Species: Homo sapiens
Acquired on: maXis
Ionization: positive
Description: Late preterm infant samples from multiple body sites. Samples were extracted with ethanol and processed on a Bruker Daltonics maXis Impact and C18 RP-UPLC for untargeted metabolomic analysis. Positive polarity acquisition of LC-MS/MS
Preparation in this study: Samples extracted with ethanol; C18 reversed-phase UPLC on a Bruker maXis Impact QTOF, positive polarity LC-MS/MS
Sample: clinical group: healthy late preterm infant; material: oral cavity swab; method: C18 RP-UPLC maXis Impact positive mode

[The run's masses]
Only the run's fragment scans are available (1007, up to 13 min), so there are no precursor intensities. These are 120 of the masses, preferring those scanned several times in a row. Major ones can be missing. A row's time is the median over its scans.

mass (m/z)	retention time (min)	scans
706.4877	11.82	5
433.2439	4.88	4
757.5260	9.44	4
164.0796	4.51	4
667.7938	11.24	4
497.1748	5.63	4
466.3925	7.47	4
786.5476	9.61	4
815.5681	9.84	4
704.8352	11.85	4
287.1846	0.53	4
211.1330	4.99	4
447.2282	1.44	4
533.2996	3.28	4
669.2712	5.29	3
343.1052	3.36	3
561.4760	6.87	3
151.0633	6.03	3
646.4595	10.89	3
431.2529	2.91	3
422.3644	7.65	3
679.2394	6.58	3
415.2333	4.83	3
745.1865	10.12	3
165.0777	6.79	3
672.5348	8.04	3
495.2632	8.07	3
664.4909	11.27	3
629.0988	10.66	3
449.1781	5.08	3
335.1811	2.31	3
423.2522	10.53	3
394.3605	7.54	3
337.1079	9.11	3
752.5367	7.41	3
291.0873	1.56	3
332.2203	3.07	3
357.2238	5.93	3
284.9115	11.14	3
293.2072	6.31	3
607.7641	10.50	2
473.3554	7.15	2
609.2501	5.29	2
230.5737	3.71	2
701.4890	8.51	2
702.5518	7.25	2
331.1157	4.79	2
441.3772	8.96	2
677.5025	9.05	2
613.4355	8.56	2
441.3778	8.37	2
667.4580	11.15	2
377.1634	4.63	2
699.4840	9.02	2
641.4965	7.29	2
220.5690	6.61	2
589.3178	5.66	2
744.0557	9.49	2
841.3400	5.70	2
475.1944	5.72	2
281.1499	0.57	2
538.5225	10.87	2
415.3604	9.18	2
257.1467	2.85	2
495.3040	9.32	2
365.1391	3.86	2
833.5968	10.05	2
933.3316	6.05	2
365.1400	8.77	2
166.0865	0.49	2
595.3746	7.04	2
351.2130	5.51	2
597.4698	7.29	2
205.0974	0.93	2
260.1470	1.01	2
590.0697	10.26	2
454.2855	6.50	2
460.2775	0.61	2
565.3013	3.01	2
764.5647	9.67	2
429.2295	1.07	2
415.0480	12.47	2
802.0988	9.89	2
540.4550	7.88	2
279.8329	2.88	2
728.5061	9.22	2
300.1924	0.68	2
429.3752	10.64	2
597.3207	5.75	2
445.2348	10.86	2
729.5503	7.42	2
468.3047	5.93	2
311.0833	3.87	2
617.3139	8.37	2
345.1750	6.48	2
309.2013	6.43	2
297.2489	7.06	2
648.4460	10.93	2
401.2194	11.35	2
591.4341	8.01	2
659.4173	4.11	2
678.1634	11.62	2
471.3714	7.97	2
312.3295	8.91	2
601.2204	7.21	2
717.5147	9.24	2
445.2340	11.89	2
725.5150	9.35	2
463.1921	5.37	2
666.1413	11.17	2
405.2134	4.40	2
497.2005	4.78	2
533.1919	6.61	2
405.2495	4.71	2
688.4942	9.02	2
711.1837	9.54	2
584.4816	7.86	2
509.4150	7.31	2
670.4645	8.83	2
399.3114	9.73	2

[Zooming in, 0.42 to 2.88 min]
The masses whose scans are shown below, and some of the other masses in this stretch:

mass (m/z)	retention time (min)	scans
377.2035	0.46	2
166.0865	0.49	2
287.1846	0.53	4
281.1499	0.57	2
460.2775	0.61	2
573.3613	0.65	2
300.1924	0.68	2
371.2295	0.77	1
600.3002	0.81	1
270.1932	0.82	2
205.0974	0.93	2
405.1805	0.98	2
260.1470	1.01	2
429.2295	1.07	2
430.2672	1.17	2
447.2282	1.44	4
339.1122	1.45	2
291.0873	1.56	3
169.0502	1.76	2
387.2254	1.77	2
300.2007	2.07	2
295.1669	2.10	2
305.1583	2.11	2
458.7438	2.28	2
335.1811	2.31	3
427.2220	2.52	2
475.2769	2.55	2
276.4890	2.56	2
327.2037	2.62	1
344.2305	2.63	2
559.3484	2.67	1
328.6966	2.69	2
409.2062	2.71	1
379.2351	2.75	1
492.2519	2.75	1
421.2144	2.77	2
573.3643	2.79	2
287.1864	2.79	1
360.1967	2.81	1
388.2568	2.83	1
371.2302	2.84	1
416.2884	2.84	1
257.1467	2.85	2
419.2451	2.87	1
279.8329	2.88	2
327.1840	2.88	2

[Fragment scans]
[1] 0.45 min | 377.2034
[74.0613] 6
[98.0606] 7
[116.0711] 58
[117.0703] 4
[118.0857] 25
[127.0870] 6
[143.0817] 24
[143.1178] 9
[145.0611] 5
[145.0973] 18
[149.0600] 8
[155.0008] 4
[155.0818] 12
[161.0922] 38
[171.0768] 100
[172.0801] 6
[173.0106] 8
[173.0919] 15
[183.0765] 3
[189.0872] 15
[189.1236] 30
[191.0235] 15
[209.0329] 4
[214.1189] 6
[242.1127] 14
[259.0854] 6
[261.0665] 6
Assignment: Likely formula C15H28N4O7 ([M+H]+, ion C15H29N4O7+).
Fragment ions: 74.0613 C3H8NO+ | 98.0606 C5H8NO+ | 116.0711 C5H10NO2+ | 118.0857 C5H12NO2+ | 127.0870 C6H11N2O+ | 143.0817 C6H11N2O2+ | 143.1178 C7H15N2O+ | 145.0611 C5H9N2O3+ | 145.0973 C6H13N2O2+ | 149.0600 C9H9O2+ | 155.0818 C7H11N2O2+ | 161.0922 C6H13N2O3+ | 171.0768 C7H11N2O3+ | 173.0919 C7H13N2O3+ | 189.0872 C7H13N2O4+ | 189.1236 C8H17N2O3+ | 214.1189 C9H16N3O3+ | 242.1127 C10H16N3O4+
Ranked candidates for C15H28N4O7 [M+H]+: CC(NC(=O)C(NC(=O)C(N)CO)C(C)O)C(=O)NC(C(=O)O)C(C)C (in silico) 20% | other 80%

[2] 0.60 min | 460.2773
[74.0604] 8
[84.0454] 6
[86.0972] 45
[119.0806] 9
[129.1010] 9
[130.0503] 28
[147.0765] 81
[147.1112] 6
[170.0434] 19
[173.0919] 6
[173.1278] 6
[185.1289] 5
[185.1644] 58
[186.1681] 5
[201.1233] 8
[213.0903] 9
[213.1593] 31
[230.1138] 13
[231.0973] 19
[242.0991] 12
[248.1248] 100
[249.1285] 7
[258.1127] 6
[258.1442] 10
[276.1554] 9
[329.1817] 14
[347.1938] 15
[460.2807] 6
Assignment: Likely formula C20H37N5O7 ([M+H]+, ion C20H38N5O7+).
Fragment ions: 74.0604 C3H8NO+ | 84.0454 C4H6NO+ | 86.0972 C5H12N+ | 130.0503 C5H8NO3+ | 147.0765 C5H11N2O3+ | 173.0919 C7H13N2O3+ | 185.1289 C9H17N2O2+ | 185.1644 C10H21N2O+ | 201.1233 C9H17N2O3+ | 213.1593 C11H21N2O2+ | 230.1138 C9H16N3O4+ | 231.0973 C9H15N2O5+ | 248.1248 C9H18N3O5+ | 276.1554 C11H22N3O5+ | 329.1817 C14H25N4O5+ | 460.2807 precursor

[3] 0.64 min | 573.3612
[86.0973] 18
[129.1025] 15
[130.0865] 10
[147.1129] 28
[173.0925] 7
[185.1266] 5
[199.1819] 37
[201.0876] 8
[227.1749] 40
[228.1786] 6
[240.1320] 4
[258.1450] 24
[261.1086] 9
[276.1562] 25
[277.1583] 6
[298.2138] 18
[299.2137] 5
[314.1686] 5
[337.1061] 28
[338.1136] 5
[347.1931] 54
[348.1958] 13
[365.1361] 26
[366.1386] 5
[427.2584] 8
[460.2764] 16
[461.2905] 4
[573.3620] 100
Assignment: Likely formula C26H48N6O8 ([M+H]+, ion C26H49N6O8+). Class: Carboxylic acids and derivatives.
Fragment ions: 86.0973 C5H12N+ | 129.1025 C6H13N2O+ | 130.0865 C6H12NO2+ | 147.1129 C6H15N2O2+ | 173.0925 C7H13N2O3+ | 199.1819 C11H23N2O+ | 227.1749 C12H23N2O2+ | 240.1320 C6H18N5O5+ | 258.1450 C11H20N3O4+ | 276.1562 C11H22N3O5+ | 298.2138 C15H28N3O3+ | 299.2137 C19H27N2O+ | 460.2764 C20H38N5O7+ | 573.3620 precursor
Ranked candidates for C26H48N6O8 [M+H]+: CCC(C)C(N)C(=O)NC(C(=O)NC(C)C(=O)NC(CCC(=O)O)C(=O)NC(CCCCN)C(=O)O)C(C)CC 47% | other 53%

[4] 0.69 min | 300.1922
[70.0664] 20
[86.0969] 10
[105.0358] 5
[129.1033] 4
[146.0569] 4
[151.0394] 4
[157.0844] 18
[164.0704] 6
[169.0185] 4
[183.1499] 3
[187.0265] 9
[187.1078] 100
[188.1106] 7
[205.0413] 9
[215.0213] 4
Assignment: Likely formula C14H25N3O4 ([M+H]+, ion C14H26N3O4+).
Fragment ions: 70.0664 C4H8N+ | 86.0969 C5H12N+ | 151.0394 C8H7O3+ | 164.0704 C9H10NO2+ | 187.1078 C8H15N2O3+

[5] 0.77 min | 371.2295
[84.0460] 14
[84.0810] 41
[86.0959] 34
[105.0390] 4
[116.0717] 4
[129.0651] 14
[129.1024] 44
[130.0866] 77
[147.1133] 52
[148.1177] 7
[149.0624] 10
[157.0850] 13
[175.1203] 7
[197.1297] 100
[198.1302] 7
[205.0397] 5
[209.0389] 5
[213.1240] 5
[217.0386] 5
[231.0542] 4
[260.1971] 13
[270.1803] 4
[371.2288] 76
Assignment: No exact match. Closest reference: PyroGlu-Pro-Lys, NCCCCC(NC(=O)C1CCCN1C(=O)C1CCC(=O)N1)C(=O)O ([M+H]+ 355.1976), shifted by +16.0313 (+CH4). Formula C17H30N4O5, [M+H]+. The scaffold is a hypothesis.
Fragment ions: 84.0460 C4H6NO+ | 84.0810 C5H10N+ | 86.0959 C5H12N+ | 129.1024 C6H13N2O+ | 130.0866 C6H12NO2+ | 147.1133 C6H15N2O2+ | 197.1297 C10H17N2O2+ | 213.1240 C10H17N2O3+ | 260.1971 C12H26N3O3+ | 371.2288 precursor

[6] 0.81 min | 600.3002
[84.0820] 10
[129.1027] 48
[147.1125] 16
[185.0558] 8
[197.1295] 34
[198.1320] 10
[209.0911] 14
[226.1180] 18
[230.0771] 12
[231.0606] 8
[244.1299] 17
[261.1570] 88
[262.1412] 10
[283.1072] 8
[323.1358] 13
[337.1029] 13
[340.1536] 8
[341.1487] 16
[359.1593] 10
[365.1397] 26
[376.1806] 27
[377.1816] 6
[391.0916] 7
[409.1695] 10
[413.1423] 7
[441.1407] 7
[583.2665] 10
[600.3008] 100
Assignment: Likely formula C25H41N7O10 ([M+H]+, ion C25H42N7O10+).
Fragment ions: 84.0820 C5H10N+ | 129.1027 C6H13N2O+ | 147.1125 C6H15N2O2+ | 197.1295 C10H17N2O2+ | 261.1570 C10H21N4O4+ | 340.1536 C15H22N3O6+ | 441.1407 C16H21N6O9+ | 600.3008 precursor
Ranked candidates for C25H41N7O10 [M+H]+: CCC(C)C(NC(=O)C1CCC(=O)N1)C(=O)NC(CC(=O)O)C(=O)NC(CC(N)=O)C(=O)NC(CCCCN)C(=O)O (in silico) 15% | other 85%

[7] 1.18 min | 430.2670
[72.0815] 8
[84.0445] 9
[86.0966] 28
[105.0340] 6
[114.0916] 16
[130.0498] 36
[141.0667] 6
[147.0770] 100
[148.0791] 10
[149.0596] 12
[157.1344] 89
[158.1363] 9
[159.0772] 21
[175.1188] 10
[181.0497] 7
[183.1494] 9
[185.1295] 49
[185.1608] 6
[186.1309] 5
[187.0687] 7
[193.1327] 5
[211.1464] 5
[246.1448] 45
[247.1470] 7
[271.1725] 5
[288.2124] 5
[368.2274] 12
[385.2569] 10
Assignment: Likely formula C19H35N5O6 ([M+H]+, ion C19H36N5O6+).
Fragment ions: 72.0815 C4H10N+ | 84.0445 C4H6NO+ | 86.0966 C5H12N+ | 105.0340 C7H5O+ | 114.0916 C6H12NO+ | 130.0498 C5H8NO3+ | 141.0667 C6H9N2O2+ | 147.0770 C5H11N2O3+ | 149.0596 C9H9O2+ | 157.1344 C8H17N2O+ | 159.0772 C6H11N2O3+ | 175.1188 C6H15N4O2+ | 183.1494 C10H19N2O+ | 185.1295 C9H17N2O2+ | 246.1448 C10H20N3O4+ | 368.2274 C17H30N5O4+ loss of C2H6O2
Ranked candidates for C19H35N5O6 [M+H]+: CCC(C)C(NC(=O)C(C)N)C(=O)NC(C(=O)NC(CCC(N)=O)C(=O)O)C(C)C (in silico) 6% | CC(C)CC(NC(=O)C(C)N)C(=O)NC(C(=O)NC(CCC(N)=O)C(=O)O)C(C)C (in silico) 4% | other 90%

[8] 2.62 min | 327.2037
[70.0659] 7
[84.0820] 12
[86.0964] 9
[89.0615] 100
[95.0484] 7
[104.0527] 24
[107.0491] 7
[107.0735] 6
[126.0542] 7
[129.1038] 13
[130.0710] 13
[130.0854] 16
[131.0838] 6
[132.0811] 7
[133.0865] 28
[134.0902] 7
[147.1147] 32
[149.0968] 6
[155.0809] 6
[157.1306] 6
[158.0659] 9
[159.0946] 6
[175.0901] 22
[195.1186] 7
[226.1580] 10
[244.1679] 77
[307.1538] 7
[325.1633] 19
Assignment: Likely formula C15H26N4O4 ([M+H]+, ion C15H27N4O4+).
Fragment ions: 70.0659 C4H8N+ | 84.0820 C5H10N+ | 86.0964 C5H12N+ | 95.0484 C6H7O+ | 107.0491 C7H7O+ | 129.1038 C6H13N2O+ | 131.0838 C5H11N2O2+ | 132.0811 C9H10N+ | 147.1147 C6H15N2O2+ | 149.0968 C10H13O+ | 155.0809 C7H11N2O2+ | 226.1580 C11H20N3O2+ | 244.1679 C11H22N3O3+ loss of C4H5NO
Ranked candidates for C15H26N4O4 [M+H]+: CC=C(N)C(=O)N1CCCC1C(=O)NC(CCCCN)C(=O)O (in silico) 14% | other 86%

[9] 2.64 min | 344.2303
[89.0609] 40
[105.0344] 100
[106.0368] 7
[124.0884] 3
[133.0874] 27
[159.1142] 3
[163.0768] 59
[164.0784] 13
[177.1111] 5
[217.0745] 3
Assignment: Elutes with scan 8, and the two masses fit one molecule, C15H26N4O4, as [M+H]+ there and [M+NH4]+ here. Without that clue: Likely heptaethylene glycol, OCCOCCOCCOCCOCCOCCOCCO (C14H30O8, [M+NH4]+).
Fragment ions: 89.0609 C4H9O2+ from *CCOCCO | 105.0344 C7H5O+ | 133.0874 C6H13O3+ from *CCOCCOCCO | 163.0768 C10H11O2+ | 177.1111 C8H17O4+ from *CCOCCOCCOCCO
Ranked candidates for C14H30O8 [M+NH4]+: heptaethylene glycol, OCCOCCOCCOCCOCCOCCOCCO 87% | other 13%

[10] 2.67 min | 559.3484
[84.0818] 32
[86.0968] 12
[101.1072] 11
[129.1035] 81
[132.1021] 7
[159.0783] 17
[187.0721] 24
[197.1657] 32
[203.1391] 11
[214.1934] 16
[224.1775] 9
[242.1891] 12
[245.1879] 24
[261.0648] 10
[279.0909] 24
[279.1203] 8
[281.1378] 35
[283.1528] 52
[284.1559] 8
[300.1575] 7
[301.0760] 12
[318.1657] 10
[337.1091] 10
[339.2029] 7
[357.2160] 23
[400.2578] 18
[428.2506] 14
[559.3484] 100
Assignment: Likely formula C25H46N6O8 ([M+H]+, ion C25H47N6O8+).
Fragment ions: 84.0818 C5H10N+ | 86.0968 C5H12N+ | 101.1072 C5H13N2+ | 129.1035 C6H13N2O+ | 132.1021 C6H14NO2+ | 159.0783 C6H11N2O3+ | 197.1657 C11H21N2O+ | 203.1391 C9H19N2O3+ | 224.1775 C12H22N3O+ | 337.1091 C9H17N6O8+ | 357.2160 C16H29N4O5+ | 428.2506 C19H34N5O6+ | 559.3484 precursor

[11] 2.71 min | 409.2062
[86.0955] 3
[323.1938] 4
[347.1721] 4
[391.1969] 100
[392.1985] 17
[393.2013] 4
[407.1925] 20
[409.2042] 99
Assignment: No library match. Formula candidates: C23H26FN4O2+, score 0.52; C20H27F2N4O3+, score 0.10. The first would be C23H25FN4O2 as [M+H]+. Under C23H26FN4O2+: fragment formulas: 391.1969 C23H24FN4O+, 323.1938 C21H24FN2+. Mass differences fit H2O to 391.1969.

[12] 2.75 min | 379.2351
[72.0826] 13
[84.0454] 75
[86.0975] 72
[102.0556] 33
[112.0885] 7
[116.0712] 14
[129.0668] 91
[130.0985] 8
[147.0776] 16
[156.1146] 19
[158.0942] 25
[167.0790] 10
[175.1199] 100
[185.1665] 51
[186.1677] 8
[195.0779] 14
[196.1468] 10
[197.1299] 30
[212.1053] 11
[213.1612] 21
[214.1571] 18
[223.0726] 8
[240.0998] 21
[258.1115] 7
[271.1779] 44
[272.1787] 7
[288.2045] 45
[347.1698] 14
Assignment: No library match. No formula scored well. Small ions: 116.0712 C5H10NO2+, 102.0556 C4H8NO2+, 86.0975 C5H12N+, 84.0454 C4H6NO+, 72.0826 C4H10N+. Possible markers: 86.0975 (leucine or isoleucine immonium), 84.0454 (glutamate or glutamine fragment).

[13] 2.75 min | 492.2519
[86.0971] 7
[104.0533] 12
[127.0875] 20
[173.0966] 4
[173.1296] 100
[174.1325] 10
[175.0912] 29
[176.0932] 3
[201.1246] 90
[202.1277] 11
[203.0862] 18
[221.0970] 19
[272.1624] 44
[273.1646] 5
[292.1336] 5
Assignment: Likely formula C20H37N5O7S ([M+H]+, ion C20H38N5O7S+). This scan alone may not settle the call.
Fragment ions: 86.0971 C5H12N+ | 104.0533 C4H10NS+ | 127.0875 C6H11N2O+ | 173.1296 C8H17N2O2+ | 175.0912 C7H15N2OS+ | 201.1246 C9H17N2O3+ | 292.1336 C11H22N3O4S+

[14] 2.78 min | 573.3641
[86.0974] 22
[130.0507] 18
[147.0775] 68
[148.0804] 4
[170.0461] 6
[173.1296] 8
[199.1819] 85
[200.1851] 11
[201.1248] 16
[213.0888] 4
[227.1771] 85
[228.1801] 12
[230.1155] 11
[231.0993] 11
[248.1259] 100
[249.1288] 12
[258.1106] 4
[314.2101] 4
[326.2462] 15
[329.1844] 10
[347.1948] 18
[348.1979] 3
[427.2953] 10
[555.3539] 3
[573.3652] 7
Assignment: Tentatively CCC(C)C(NC(=O)C(N)CC(C)C)C(=O)NC(C(=O)NC(C(=O)NC(CCC(N)=O)C(=O)O)C(C)O)C(C)C or a related isomer (C26H48N6O8, [M+H]+).
Fragment ions: 86.0974 C5H12N+ | 130.0507 C5H8NO3+ | 147.0775 C5H11N2O3+ | 173.1296 C8H17N2O2+ | 199.1819 C11H23N2O+ | 201.1248 C9H17N2O3+ | 227.1771 C12H23N2O2+ | 230.1155 C9H16N3O4+ | 248.1259 C9H18N3O5+ | 326.2462 C17H32N3O3+ | 329.1844 C14H25N4O5+ | 347.1948 C14H27N4O6+ | 427.2953 C21H39N4O5+ | 573.3652 precursor
Ranked candidates for C26H48N6O8 [M+H]+: CCC(C)C(NC(=O)C(N)CC(C)C)C(=O)NC(C(=O)NC(C(=O)NC(CCC(N)=O)C(=O)O)C(C)O)C(C)C 25% | other 75%

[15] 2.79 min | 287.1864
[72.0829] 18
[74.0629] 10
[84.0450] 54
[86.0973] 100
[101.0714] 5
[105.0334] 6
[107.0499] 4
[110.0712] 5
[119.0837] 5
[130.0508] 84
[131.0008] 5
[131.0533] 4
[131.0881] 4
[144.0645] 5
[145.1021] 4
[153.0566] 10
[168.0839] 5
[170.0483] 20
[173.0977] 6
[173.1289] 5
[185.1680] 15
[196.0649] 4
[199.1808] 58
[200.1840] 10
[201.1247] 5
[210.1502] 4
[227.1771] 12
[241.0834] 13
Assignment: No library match. No formula scored well. Small ions: 101.0714 C4H9N2O+, 86.0973 C5H12N+, 72.0829 C4H10N+. Possible markers: 86.0973 (leucine or isoleucine immonium).

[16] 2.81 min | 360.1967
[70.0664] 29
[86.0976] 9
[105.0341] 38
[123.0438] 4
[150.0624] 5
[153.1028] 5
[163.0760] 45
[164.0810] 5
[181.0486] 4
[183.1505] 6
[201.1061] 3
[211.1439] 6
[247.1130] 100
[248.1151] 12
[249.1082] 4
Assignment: Likely formula C16H29N3O4S ([M+H]+, ion C16H30N3O4S+). This scan alone may not settle the call.
Fragment ions: 70.0664 C4H8N+ | 86.0976 C5H12N+ | 105.0341 C7H5O+ | 123.0438 C7H7O2+ | 153.1028 C8H13N2O+ | 163.0760 C10H11O2+ | 183.1505 C10H19N2O+ | 211.1439 C11H19N2O2+ | 249.1082 C13H17N2OS+

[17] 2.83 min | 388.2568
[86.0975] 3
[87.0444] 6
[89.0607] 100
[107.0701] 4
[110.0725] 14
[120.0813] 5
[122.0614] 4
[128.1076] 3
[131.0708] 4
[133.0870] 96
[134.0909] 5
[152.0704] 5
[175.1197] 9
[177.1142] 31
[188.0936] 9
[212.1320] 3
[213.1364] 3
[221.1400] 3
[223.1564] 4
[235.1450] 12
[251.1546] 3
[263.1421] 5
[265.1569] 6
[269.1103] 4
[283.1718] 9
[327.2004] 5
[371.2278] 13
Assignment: Likely Octaethylene glycol, OCCOCCOCCOCCOCCOCCOCCOCCO (C16H34O9, [M+NH4]+).
Fragment ions: 87.0444 C4H7O2+ | 89.0607 C4H9O2+ from *CCOCCO | 107.0701 C4H11O3+ from *OCCOCCO | 131.0708 C6H11O3+ | 133.0870 C6H13O3+ from *CCOCCOCCO | 152.0704 C8H10NO2+ | 177.1142 C8H17O4+ from *CCOCCOCCOCCO | 188.0936 C8H14NO4+ | 223.1564 C10H23O5+ from *CCOCCOCCOCCOCCO | 327.2004 C14H31O8+ from *OCCOCCOCCOCCOCCOCCOCCO | 371.2278 C16H35O9+ loss of NH3
Ranked candidates for C16H34O9 [M+NH4]+: Octaethylene glycol, OCCOCCOCCOCCOCCOCCOCCOCCO 86% | other 14%

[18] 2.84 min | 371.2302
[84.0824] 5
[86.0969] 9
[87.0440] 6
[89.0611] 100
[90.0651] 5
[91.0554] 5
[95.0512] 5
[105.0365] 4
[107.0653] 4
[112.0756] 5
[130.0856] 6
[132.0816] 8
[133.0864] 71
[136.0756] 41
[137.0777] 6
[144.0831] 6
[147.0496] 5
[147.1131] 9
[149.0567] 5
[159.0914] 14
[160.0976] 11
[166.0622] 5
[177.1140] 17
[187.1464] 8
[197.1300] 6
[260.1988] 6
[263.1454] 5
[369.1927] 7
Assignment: Appears at about the same time as scan 17, and the two masses fit one molecule, C16H34O9, as [M+NH4]+ there and [M+H]+ here. Tentatively Octaethylene glycol, OCCOCCOCCOCCOCCOCCOCCOCCO or a related isomer (C16H34O9, [M+H]+). Another ion of the same compound would help confirm this.
Fragment ions: 87.0440 C4H7O2+ | 89.0611 C4H9O2+ | 91.0554 C7H7+ | 95.0512 C6H7O+ | 133.0864 C6H13O3+ | 177.1140 C8H17O4+

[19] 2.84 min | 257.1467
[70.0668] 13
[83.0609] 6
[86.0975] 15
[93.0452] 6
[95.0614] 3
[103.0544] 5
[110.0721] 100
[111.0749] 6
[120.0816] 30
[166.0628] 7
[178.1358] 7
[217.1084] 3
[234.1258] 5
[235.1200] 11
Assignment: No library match. No formula scored well. Small ions: 86.0975 C5H12N+, 70.0668 C4H8N+.

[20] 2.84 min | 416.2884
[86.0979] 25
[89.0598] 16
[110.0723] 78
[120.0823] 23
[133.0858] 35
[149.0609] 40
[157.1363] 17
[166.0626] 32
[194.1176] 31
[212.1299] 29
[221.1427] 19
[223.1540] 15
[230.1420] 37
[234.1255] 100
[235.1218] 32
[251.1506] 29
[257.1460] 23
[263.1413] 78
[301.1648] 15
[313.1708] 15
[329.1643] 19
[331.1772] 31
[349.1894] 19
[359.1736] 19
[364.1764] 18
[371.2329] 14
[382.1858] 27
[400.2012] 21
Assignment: Tentative composition C18H42NO9+. This scan alone may not settle the call. Much of the strong signal is not assigned to this ion.

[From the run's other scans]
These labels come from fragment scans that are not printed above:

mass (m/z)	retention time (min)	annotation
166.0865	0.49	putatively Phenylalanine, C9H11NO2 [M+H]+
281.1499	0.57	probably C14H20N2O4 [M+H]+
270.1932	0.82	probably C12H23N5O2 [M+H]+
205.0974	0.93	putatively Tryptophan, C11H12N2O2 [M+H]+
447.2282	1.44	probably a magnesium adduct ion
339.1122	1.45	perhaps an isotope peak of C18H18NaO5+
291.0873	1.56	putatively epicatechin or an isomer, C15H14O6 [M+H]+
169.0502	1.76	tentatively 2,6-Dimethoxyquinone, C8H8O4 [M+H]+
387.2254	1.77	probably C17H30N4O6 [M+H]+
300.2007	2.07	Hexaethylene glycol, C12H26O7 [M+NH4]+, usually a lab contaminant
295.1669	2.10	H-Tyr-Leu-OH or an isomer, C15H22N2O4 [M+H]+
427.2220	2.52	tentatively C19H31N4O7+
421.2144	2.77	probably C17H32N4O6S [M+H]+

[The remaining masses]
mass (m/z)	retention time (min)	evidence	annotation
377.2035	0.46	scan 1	probably C15H28N4O7 [M+H]+
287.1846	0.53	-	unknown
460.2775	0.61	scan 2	probably C20H37N5O7 [M+H]+
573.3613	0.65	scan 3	probably C26H48N6O8 [M+H]+
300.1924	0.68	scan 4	probably C14H25N3O4 [M+H]+
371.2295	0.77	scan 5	probably C17H30N4O5 [M+H]+
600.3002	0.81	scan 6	probably C25H41N7O10 [M+H]+
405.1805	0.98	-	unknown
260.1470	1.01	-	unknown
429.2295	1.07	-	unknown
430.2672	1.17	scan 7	probably C19H35N5O6 [M+H]+
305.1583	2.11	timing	probably [M+Na]+ of the molecule that gives 300.2007 (Hexaethylene glycol), usually a lab contaminant
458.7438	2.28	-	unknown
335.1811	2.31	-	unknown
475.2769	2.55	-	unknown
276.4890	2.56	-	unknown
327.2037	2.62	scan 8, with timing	probably C15H26N4O4 [M+H]+, though it may just be [M+H]+ of the molecule that gives 344.2305 (likely heptaethylene glycol), usually a lab contaminant
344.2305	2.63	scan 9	likely heptaethylene glycol, C14H30O8 [M+NH4]+, usually a lab contaminant
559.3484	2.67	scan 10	probably C25H46N6O8 [M+H]+
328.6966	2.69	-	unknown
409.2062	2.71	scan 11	unknown
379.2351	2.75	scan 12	unknown
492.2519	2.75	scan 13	probably C20H37N5O7S [M+H]+
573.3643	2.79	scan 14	tentatively CCC(C)C(NC(=O)C(N)CC(C)C)C(=O)NC(C(=O)NC(C(=O)NC(CCC(N)=O)C(=O)O)C(C)O)C(C)C or an isomer, C26H48N6O8 [M+H]+
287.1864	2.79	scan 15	unknown
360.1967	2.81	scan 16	probably C16H29N3O4S [M+H]+
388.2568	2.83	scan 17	likely Octaethylene glycol, C16H34O9 [M+NH4]+, usually a lab contaminant
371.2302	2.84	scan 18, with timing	probably [M+H]+ of the molecule that gives 388.2568 (likely Octaethylene glycol), usually a lab contaminant
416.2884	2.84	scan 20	tentatively C18H42NO9+ (the spectrum may be mixed)
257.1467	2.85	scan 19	unknown
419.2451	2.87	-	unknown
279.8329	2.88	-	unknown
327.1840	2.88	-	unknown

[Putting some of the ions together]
- At 2.07 min, 2 masses probably come from one molecule, Hexaethylene glycol (C12H26O7), usually a lab contaminant: 300.2007 [M+NH4]+ and 305.1583 [M+Na]+.
- At 2.83 min, 2 masses probably come from one molecule, likely Octaethylene glycol (C16H34O9), usually a lab contaminant: 388.2568 [M+NH4]+ and 371.2302 [M+H]+.